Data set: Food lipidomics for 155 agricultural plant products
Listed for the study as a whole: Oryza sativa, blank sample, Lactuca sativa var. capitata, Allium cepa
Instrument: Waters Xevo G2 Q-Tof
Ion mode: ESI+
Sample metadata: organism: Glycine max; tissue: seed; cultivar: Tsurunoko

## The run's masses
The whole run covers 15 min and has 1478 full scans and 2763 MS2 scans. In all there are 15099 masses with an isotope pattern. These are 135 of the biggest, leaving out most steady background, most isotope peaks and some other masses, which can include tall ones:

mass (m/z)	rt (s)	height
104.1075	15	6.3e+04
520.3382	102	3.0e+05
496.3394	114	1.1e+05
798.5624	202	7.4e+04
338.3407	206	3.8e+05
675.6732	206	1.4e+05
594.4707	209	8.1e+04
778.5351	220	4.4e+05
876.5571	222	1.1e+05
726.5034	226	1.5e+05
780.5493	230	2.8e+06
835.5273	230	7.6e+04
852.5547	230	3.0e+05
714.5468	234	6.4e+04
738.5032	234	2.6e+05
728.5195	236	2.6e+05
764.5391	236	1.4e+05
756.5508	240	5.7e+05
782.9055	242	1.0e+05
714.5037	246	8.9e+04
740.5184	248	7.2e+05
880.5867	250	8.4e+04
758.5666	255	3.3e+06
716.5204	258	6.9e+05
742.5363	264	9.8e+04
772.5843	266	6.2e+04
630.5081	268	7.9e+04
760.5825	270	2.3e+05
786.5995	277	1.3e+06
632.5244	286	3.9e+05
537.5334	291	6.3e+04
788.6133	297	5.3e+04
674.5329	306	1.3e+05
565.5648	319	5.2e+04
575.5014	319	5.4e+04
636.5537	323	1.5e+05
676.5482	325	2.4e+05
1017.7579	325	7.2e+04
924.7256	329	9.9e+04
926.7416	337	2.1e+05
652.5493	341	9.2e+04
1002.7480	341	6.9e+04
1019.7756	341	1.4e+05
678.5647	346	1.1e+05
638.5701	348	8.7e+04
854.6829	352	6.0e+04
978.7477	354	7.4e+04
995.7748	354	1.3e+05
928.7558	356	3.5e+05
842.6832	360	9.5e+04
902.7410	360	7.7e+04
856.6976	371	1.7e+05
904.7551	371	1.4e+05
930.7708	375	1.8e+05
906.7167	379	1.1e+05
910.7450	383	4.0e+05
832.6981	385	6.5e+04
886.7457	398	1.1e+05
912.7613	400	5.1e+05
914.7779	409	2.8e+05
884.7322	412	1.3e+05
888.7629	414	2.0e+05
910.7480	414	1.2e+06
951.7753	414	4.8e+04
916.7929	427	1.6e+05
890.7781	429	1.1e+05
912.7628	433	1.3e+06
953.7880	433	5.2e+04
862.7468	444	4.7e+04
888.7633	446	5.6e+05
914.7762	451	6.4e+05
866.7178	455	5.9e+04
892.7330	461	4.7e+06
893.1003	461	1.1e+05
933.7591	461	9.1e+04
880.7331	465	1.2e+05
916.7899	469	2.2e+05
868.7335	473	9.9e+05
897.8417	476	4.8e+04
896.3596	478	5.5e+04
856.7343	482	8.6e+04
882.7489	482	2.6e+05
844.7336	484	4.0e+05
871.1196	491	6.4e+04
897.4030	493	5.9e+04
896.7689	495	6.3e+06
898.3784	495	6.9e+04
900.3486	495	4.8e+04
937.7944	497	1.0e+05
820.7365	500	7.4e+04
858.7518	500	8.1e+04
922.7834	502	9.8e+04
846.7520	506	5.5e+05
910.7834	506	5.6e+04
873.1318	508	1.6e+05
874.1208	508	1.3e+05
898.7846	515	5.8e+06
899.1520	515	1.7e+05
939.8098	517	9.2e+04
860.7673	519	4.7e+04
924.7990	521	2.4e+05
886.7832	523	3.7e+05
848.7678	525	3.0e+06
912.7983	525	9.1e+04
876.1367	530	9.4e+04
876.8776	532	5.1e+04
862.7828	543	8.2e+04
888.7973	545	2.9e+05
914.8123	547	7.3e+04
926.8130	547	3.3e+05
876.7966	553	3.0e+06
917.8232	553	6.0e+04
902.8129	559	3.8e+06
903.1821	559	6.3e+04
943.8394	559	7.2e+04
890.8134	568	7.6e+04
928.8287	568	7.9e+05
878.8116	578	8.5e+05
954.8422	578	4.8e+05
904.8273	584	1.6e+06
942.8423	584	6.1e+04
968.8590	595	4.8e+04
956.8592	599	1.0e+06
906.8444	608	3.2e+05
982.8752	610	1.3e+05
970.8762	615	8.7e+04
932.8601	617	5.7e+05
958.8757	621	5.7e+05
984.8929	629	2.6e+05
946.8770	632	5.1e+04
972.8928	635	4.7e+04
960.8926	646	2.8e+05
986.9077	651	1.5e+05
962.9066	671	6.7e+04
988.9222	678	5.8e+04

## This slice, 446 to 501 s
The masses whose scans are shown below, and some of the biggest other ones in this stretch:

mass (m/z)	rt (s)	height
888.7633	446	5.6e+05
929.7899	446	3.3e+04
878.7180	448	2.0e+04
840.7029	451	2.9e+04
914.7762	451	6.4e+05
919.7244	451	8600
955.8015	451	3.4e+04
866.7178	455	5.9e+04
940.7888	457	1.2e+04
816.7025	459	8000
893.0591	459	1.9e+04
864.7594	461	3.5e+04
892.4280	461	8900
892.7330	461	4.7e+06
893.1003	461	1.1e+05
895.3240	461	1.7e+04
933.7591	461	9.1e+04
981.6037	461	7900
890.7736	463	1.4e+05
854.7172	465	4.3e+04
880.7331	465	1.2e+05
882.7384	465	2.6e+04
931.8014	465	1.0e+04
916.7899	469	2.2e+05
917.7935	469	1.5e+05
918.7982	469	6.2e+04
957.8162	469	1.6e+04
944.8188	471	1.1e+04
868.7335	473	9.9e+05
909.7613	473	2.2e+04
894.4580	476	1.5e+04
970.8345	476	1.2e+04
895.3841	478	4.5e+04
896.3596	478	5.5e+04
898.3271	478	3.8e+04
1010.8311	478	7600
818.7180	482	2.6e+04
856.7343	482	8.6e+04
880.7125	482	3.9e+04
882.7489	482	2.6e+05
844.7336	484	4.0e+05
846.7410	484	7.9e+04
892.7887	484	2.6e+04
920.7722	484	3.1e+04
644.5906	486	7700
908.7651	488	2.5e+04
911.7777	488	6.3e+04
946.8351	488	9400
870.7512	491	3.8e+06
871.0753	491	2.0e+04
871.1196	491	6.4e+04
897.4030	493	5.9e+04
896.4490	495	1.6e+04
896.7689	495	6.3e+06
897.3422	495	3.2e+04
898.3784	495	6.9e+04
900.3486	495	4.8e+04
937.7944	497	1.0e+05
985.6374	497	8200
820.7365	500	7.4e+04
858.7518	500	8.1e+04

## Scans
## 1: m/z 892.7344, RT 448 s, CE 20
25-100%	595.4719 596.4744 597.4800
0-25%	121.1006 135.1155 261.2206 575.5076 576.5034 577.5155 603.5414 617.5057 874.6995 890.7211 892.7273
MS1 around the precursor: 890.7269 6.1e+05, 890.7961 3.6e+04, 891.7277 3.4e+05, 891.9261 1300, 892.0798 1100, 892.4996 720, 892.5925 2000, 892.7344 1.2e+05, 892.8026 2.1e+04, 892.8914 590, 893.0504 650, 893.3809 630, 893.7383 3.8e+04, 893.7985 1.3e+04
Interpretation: Composition C57H98NO6+; not identified further. Estimated probability 0.97. Likely class: Glycerolipids. A better scan would help confirm this.
Assigned peaks:
- 121.1006 C9H13+
- 261.2206 C18H29O+
- 577.5155 C37H69O4+
- 595.4719 C39H63O4+
- 617.5057 C38H67NO5+•
- 874.6995 C57H94O6+•

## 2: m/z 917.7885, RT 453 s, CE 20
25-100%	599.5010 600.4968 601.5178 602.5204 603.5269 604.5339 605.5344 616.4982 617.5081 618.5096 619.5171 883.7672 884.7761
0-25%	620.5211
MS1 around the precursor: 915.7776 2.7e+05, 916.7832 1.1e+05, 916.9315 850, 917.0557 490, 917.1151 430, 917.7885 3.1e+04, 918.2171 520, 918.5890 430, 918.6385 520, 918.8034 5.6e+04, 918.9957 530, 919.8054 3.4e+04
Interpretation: Tentative composition C57H106NO7+. What was isolated is the M+1 isotope of that ion. Estimated probability 0.67.

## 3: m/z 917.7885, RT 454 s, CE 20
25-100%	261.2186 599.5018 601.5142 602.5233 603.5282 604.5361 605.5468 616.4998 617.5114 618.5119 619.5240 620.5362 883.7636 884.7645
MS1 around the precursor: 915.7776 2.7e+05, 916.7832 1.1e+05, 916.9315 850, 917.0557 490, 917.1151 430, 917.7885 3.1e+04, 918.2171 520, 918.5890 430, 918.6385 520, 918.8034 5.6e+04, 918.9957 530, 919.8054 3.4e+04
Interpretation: Tentative composition C57H106NO7+. What was isolated is the M+1 isotope of that ion. Estimated probability 0.60.

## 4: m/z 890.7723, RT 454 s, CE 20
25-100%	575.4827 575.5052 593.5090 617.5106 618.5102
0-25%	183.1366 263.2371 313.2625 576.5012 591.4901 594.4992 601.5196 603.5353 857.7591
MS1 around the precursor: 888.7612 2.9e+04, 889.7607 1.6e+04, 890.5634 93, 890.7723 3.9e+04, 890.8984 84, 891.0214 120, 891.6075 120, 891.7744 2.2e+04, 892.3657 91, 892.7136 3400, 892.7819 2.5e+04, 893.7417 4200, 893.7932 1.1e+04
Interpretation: Composition C55H104NO7+; not identified further. Estimated probability 0.95. Likely class: Glycerolipids. A better scan would help confirm this.
Assigned peaks:
- 183.1366 C11H19O2+
- 263.2371 C18H31O+
- 575.5052 C37H67O4+
- 576.5012 C36H66NO4+
- 591.4901 C36H65NO5+•
- 601.5196 C39H69O4+
- 603.5353 C39H71O4+
- 617.5106 C39H69O5+
- 618.5102 C38H68NO5+

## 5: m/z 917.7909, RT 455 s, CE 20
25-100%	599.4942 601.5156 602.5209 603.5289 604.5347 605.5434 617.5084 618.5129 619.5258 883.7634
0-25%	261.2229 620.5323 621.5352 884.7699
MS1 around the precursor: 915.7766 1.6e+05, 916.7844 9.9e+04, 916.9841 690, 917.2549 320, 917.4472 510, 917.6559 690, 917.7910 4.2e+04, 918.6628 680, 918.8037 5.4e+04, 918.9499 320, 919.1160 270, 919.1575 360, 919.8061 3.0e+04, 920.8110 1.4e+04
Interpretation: Tentative composition C57H106NO7+. Estimated probability 0.87. Likely class: Glycerolipids. What was isolated is the M+1 isotope of that ion.

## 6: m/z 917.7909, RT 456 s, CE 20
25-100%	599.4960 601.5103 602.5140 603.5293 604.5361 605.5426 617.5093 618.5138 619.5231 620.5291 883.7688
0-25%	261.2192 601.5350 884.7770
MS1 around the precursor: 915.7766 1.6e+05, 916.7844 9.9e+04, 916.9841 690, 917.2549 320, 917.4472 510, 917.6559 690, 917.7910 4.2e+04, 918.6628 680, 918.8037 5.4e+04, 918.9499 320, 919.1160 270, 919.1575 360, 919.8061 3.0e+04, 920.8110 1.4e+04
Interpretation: Tentative composition C57H106NO7+. What was isolated is the M+1 isotope of that ion.

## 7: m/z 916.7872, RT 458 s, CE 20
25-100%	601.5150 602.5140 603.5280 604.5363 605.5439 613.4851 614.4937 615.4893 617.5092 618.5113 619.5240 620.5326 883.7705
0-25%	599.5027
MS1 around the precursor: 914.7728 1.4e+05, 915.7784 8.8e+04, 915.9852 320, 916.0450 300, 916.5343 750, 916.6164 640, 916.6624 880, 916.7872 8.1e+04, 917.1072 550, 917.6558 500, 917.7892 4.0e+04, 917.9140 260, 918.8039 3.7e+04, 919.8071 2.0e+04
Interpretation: Composition C57H106NO7+; not identified further. A better scan would help confirm this.

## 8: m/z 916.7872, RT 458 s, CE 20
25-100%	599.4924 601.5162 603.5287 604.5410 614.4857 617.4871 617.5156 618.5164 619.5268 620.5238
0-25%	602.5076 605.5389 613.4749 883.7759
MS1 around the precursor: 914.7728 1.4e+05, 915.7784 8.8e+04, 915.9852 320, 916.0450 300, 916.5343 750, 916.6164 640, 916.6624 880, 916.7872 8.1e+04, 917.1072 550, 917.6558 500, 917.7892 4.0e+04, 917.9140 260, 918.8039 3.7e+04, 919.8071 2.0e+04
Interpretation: Composition C57H106NO7+; not identified further. Estimated probability 0.98. Likely class: Glycerolipids. A better scan would help confirm this.
Assigned peaks:
- 601.5162 C39H69O4+
- 604.5410 C39H72O4+•
- 617.5156 C39H69O5+
- 619.5268 C39H71O5+
- 620.5238 C38H70NO5+

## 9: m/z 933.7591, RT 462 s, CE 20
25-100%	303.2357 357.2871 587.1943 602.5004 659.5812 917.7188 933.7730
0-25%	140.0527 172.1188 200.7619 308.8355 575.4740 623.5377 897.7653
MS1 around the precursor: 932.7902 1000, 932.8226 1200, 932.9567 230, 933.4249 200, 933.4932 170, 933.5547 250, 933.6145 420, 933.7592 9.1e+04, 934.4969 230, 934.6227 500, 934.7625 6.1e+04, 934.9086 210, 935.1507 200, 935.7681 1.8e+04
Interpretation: Composition C59H101N2O6+; not identified further. This ion alone may not settle the call.

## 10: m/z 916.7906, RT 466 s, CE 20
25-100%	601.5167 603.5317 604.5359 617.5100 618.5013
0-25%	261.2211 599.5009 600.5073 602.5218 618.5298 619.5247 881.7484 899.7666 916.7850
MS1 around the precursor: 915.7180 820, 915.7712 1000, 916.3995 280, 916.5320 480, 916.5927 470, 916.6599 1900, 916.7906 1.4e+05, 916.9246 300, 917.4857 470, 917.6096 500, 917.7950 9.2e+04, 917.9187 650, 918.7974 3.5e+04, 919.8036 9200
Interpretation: Tentative composition C57H106NO7+.
Assigned peaks:
- 261.2211 C18H29O+
- 599.5009 C39H67O4+
- 601.5167 C39H69O4+
- 603.5317 C39H71O4+
- 617.5100 C39H69O5+
- 618.5298 C35H72NO7+
- 899.7666 C57H103O7+ (NH3 lost)

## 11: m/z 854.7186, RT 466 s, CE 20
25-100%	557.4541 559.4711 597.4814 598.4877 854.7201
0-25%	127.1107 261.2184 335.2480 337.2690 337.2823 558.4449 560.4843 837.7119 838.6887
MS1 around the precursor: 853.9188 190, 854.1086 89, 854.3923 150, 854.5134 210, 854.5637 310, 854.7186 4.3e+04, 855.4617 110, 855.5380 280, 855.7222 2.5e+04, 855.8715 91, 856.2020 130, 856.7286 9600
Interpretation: Composition C54H96NO6+; not identified further. A better scan would help confirm this.

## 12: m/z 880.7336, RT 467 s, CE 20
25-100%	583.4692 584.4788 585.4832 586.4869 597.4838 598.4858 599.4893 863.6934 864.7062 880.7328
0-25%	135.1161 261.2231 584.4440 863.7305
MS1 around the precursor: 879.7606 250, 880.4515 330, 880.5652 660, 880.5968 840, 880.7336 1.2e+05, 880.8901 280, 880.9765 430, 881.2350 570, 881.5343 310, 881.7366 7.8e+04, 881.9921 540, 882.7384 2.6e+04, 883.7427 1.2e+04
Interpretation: Composition C56H98NO6+; not identified further. Estimated probability 1.00. Likely class: Glycerolipids.
Assigned peaks:
- 135.1161 C10H15+
- 261.2231 C18H29O+
- 583.4692 C38H63O4+
- 584.4440 C37H60O5+•
- 584.4788 C38H64O4+•
- 597.4838 C39H65O4+
- 598.4858 C38H64NO4+
- 599.4893 C38H65NO4+•
- 863.7305 C56H97NO5+•
- 864.7062 C55H94NO6+ (CH4 lost)
- 880.7328 C56H98NO6+ precursor

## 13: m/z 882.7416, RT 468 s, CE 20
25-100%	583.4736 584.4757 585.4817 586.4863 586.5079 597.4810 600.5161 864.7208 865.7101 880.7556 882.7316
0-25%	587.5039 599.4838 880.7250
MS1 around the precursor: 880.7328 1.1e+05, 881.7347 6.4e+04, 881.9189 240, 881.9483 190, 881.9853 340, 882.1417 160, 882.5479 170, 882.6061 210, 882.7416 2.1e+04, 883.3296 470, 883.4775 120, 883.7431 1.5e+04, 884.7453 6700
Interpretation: Composition C56H98NO6+; not identified further. Estimated probability 0.93. Likely class: Glycerolipids. What was isolated is the M+2 isotope of that ion.

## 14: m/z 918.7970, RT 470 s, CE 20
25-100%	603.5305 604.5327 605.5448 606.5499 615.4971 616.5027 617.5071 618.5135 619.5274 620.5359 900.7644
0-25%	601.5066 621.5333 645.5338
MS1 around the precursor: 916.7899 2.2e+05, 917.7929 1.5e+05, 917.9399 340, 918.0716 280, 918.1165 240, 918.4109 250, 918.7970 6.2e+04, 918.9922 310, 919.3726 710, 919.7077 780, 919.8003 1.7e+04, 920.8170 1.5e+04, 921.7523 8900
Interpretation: Composition C57H106NO7+; not identified further. Estimated probability 0.91. Likely class: Glycerolipids. What was isolated is the M+2 isotope of that ion.

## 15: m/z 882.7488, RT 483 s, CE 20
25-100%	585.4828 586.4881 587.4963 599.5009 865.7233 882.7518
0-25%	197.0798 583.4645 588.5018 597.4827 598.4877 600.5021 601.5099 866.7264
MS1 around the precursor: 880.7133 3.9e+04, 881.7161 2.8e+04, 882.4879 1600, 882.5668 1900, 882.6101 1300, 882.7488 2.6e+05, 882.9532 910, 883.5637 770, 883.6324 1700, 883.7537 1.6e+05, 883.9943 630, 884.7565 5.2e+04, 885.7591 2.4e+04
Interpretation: Composition C56H100NO6+; not identified further. A better scan would help confirm this.

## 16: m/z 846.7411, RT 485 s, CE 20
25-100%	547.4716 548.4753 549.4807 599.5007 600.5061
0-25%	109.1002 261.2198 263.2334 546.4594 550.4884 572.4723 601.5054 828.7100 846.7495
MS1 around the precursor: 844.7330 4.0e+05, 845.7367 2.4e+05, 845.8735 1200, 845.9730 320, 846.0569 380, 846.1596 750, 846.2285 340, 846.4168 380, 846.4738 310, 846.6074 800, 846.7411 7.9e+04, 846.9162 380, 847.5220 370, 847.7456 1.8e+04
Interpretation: Tentative composition C53H98NO6+. What was isolated is the M+2 isotope of that ion.

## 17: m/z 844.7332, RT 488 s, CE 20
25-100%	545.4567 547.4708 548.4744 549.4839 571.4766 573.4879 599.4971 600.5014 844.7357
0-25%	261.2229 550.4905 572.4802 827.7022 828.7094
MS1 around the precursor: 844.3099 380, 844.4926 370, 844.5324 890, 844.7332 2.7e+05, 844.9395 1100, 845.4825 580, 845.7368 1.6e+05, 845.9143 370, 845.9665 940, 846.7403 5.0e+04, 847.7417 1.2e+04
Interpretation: Composition C53H98NO6+; not identified further. Estimated probability 0.99. Likely class: Glycerolipids.
Assigned peaks:
- 261.2229 C18H29O+
- 545.4567 C35H61O4+
- 547.4708 C35H63O4+
- 549.4839 C35H65O4+
- 572.4802 C37H64O4+•
- 573.4879 C37H65O4+
- 828.7094 C52H94NO6+ (CH4 lost)
- 844.7357 C53H98NO6+ precursor

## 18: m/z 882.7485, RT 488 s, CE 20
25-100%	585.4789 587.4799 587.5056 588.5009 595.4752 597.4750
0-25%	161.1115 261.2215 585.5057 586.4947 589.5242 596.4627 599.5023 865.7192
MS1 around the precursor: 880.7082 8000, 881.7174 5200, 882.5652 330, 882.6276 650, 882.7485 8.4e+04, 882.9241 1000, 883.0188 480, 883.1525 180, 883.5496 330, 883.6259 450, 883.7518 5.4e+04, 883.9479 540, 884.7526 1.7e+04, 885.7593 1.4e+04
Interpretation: Composition C56H100NO6+; not identified further. Estimated probability 0.97. Likely class: Glycerolipids.
Assigned peaks:
- 261.2215 C18H29O+
- 585.4789 C37H63NO4+•
- 585.5057 C35H69O6+
- 586.4947 C38H66O4+•
- 587.5056 C38H67O4+
- 588.5009 C37H66NO4+
- 595.4752 C39H63O4+
- 597.4750 C38H63NO4+•
- 599.5023 C39H67O4+

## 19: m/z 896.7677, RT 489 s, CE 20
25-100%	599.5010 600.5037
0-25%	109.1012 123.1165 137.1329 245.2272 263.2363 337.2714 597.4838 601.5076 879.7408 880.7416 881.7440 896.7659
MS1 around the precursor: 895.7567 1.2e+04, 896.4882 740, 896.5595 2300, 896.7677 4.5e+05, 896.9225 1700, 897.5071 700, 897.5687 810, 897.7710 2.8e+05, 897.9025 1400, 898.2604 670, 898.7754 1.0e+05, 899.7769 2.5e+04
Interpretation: Lipid: TG 54:6 (C57H98O6, [M+NH4]+).
Assigned peaks:
- 263.2363 C18H31O+
- 599.5010 C39H67O4+
- 879.7408 C57H99O6+ (NH3 lost)
- 880.7416 C56H98NO6+ (CH4 lost)
- 896.7659 C57H102NO6+ precursor

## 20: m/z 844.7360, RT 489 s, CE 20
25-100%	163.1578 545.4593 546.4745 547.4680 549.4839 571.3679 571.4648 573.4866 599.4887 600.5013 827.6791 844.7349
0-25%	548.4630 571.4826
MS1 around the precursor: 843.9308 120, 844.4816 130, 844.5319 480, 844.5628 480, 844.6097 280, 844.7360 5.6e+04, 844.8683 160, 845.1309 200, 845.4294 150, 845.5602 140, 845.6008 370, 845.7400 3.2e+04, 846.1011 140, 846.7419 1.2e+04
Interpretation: Composition C53H98NO6+; not identified further. Estimated probability 0.97. Likely class: Glycerolipids.
Assigned peaks:
- 545.4593 C35H61O4+
- 546.4745 C31H64NO6+
- 547.4680 C35H63O4+
- 549.4839 C35H65O4+
- 573.4866 C37H65O4+
- 599.4887 C38H65NO4+•
- 600.5013 C38H66NO4+
- 844.7349 C53H98NO6+ precursor

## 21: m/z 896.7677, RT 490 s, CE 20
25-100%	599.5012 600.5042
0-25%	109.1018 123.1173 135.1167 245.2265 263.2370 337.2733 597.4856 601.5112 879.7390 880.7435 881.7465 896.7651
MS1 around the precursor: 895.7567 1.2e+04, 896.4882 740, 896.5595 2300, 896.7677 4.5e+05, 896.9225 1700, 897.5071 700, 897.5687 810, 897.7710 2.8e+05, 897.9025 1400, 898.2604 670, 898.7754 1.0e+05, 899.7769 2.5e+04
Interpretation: Lipid: TG 54:6 (C57H98O6, [M+NH4]+).
Assigned peaks:
- 263.2370 C18H31O+
- 599.5012 C39H67O4+
- 879.7390 C57H99O6+ (NH3 lost)
- 880.7435 C56H98NO6+ (CH4 lost)
- 896.7651 C57H102NO6+ precursor

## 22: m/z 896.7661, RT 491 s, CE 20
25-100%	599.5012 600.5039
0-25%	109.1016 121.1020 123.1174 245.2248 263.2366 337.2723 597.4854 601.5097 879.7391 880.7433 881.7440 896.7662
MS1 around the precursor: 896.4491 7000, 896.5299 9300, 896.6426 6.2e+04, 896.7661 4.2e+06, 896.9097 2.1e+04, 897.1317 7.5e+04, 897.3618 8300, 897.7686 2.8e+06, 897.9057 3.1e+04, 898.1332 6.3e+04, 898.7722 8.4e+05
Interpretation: Lipid: TG 54:6 (C57H98O6, [M+NH4]+).
Assigned peaks:
- 263.2366 C18H31O+
- 337.2723 C21H37O3+
- 599.5012 C39H67O4+
- 879.7391 C57H99O6+ (NH3 lost)
- 880.7433 C56H98NO6+ (CH4 lost)
- 896.7662 C57H102NO6+ precursor

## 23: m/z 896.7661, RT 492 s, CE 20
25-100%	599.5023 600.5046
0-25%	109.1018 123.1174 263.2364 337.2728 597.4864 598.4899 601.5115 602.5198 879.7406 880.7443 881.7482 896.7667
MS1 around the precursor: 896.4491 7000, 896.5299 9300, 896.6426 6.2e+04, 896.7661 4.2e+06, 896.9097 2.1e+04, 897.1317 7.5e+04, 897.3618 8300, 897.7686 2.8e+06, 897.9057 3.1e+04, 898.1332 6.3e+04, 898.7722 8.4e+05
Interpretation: Lipid: TG 54:6 (C57H98O6, [M+NH4]+).
Assigned peaks:
- 263.2364 C18H31O+
- 337.2728 C21H37O3+
- 597.4864 C39H65O4+
- 599.5023 C39H67O4+
- 879.7406 C57H99O6+ (NH3 lost)
- 880.7443 C56H98NO6+ (CH4 lost)
- 896.7667 C57H102NO6+ precursor

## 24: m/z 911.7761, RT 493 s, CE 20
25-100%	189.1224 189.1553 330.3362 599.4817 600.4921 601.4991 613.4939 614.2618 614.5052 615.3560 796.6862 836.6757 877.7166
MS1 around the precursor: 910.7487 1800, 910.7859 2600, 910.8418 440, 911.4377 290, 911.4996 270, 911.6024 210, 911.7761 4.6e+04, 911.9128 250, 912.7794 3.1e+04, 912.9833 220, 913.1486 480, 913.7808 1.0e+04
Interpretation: Composition C57H103N2O6+; not identified further. This ion alone may not settle the call. Estimated probability 0.96.
Assigned peaks:
- 189.1224 C8H17N2O3+
- 330.3362 C20H44NO2+
- 599.4817 C37H63N2O4+
- 613.4939 C38H65N2O4+
- 614.5052 C38H66N2O4+•
- 796.6862 C51H90NO5+

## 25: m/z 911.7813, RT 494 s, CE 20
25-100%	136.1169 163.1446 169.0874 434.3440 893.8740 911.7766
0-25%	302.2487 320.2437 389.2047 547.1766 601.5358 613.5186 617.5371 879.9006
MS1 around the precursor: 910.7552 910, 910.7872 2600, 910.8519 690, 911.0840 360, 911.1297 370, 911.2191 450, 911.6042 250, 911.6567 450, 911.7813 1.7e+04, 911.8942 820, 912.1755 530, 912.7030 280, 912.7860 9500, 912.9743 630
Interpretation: Composition C57H103N2O6+; not identified further. This ion alone may not settle the call. Estimated probability 0.96.
Assigned peaks:
- 163.1446 C7H19N2O2+
- 169.0874 C12H11N+•
- 302.2487 C20H32NO+
- 320.2437 C16H34NO5+
- 389.2047 C21H29N2O5+
- 434.3440 C30H44NO+
- 601.5358 C36H73O6+
- 617.5371 C39H71NO4+•
- 911.7766 C57H103N2O6+ precursor

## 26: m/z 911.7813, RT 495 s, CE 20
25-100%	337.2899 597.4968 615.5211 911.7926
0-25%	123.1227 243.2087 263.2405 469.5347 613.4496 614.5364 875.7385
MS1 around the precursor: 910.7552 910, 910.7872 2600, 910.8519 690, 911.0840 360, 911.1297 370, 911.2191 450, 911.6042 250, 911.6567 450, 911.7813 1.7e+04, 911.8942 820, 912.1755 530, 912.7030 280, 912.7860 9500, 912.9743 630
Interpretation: Composition C57H103N2O6+; not identified further. This ion alone may not settle the call. Estimated probability 0.96.
Assigned peaks:
- 337.2899 C25H37+
- 597.4968 C38H65N2O3+
- 613.4496 C38H61O6+
- 614.5364 C36H72NO6+
- 615.5211 C39H69NO4+•
- 875.7385 C57H97NO5+•

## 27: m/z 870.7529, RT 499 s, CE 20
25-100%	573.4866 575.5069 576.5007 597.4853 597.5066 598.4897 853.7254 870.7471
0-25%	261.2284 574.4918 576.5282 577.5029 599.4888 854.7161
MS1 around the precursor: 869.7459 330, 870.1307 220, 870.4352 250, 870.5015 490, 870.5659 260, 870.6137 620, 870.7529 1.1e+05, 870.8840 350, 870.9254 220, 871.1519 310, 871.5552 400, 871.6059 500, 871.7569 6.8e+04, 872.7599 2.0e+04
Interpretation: Composition C55H100NO6+; not identified further. Estimated probability 0.98. Likely class: Glycerolipids.
Assigned peaks:
- 573.4866 C37H65O4+
- 575.5069 C37H67O4+
- 576.5007 C36H66NO4+
- 576.5282 C41H68O+•
- 577.5029 C36H67NO4+•
- 597.4853 C39H65O4+
- 597.5066 C36H69O6+
- 599.4888 C38H65NO4+•
- 853.7254 C55H97O6+ (NH3 lost)
- 870.7471 C55H100NO6+ precursor

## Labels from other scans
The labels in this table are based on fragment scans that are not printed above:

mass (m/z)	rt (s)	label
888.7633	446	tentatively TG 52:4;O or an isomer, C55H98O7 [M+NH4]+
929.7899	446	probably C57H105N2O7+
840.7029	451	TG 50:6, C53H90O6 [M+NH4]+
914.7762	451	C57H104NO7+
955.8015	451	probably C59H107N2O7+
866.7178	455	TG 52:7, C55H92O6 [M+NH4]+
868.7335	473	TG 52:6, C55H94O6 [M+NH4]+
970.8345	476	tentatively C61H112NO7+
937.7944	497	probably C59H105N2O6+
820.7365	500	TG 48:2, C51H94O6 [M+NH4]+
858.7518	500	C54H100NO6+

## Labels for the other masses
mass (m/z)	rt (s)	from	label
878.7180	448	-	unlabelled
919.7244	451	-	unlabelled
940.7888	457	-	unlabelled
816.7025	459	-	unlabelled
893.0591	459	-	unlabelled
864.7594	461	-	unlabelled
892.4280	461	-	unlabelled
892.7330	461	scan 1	probably C57H98NO6+
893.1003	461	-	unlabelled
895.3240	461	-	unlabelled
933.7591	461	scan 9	probably C59H101N2O6+
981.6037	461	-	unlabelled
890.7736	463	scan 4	probably C55H104NO7+
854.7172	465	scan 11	probably C54H96NO6+
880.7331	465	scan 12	C56H98NO6+
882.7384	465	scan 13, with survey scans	probably an isotope peak of 880.7331
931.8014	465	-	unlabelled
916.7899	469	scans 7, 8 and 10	probably C57H106NO7+
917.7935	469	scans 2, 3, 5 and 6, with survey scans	probably an isotope peak of 916.7899
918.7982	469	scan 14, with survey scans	probably an isotope peak of 916.7899
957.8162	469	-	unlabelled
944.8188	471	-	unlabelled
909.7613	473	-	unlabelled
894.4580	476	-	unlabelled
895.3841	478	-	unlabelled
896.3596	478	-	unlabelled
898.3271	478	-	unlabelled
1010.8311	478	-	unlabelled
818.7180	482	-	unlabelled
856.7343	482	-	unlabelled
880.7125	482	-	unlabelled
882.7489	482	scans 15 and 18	probably C56H100NO6+
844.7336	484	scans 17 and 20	C53H98NO6+
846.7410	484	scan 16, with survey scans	probably an isotope peak of 844.7336
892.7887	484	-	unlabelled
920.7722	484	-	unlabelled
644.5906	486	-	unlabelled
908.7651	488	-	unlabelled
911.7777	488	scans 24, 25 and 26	probably C57H103N2O6+
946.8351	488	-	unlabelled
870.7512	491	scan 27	C55H100NO6+
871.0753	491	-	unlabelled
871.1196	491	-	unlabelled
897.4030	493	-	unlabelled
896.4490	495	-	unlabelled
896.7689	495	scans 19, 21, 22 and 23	TG 54:6, C57H98O6 [M+NH4]+
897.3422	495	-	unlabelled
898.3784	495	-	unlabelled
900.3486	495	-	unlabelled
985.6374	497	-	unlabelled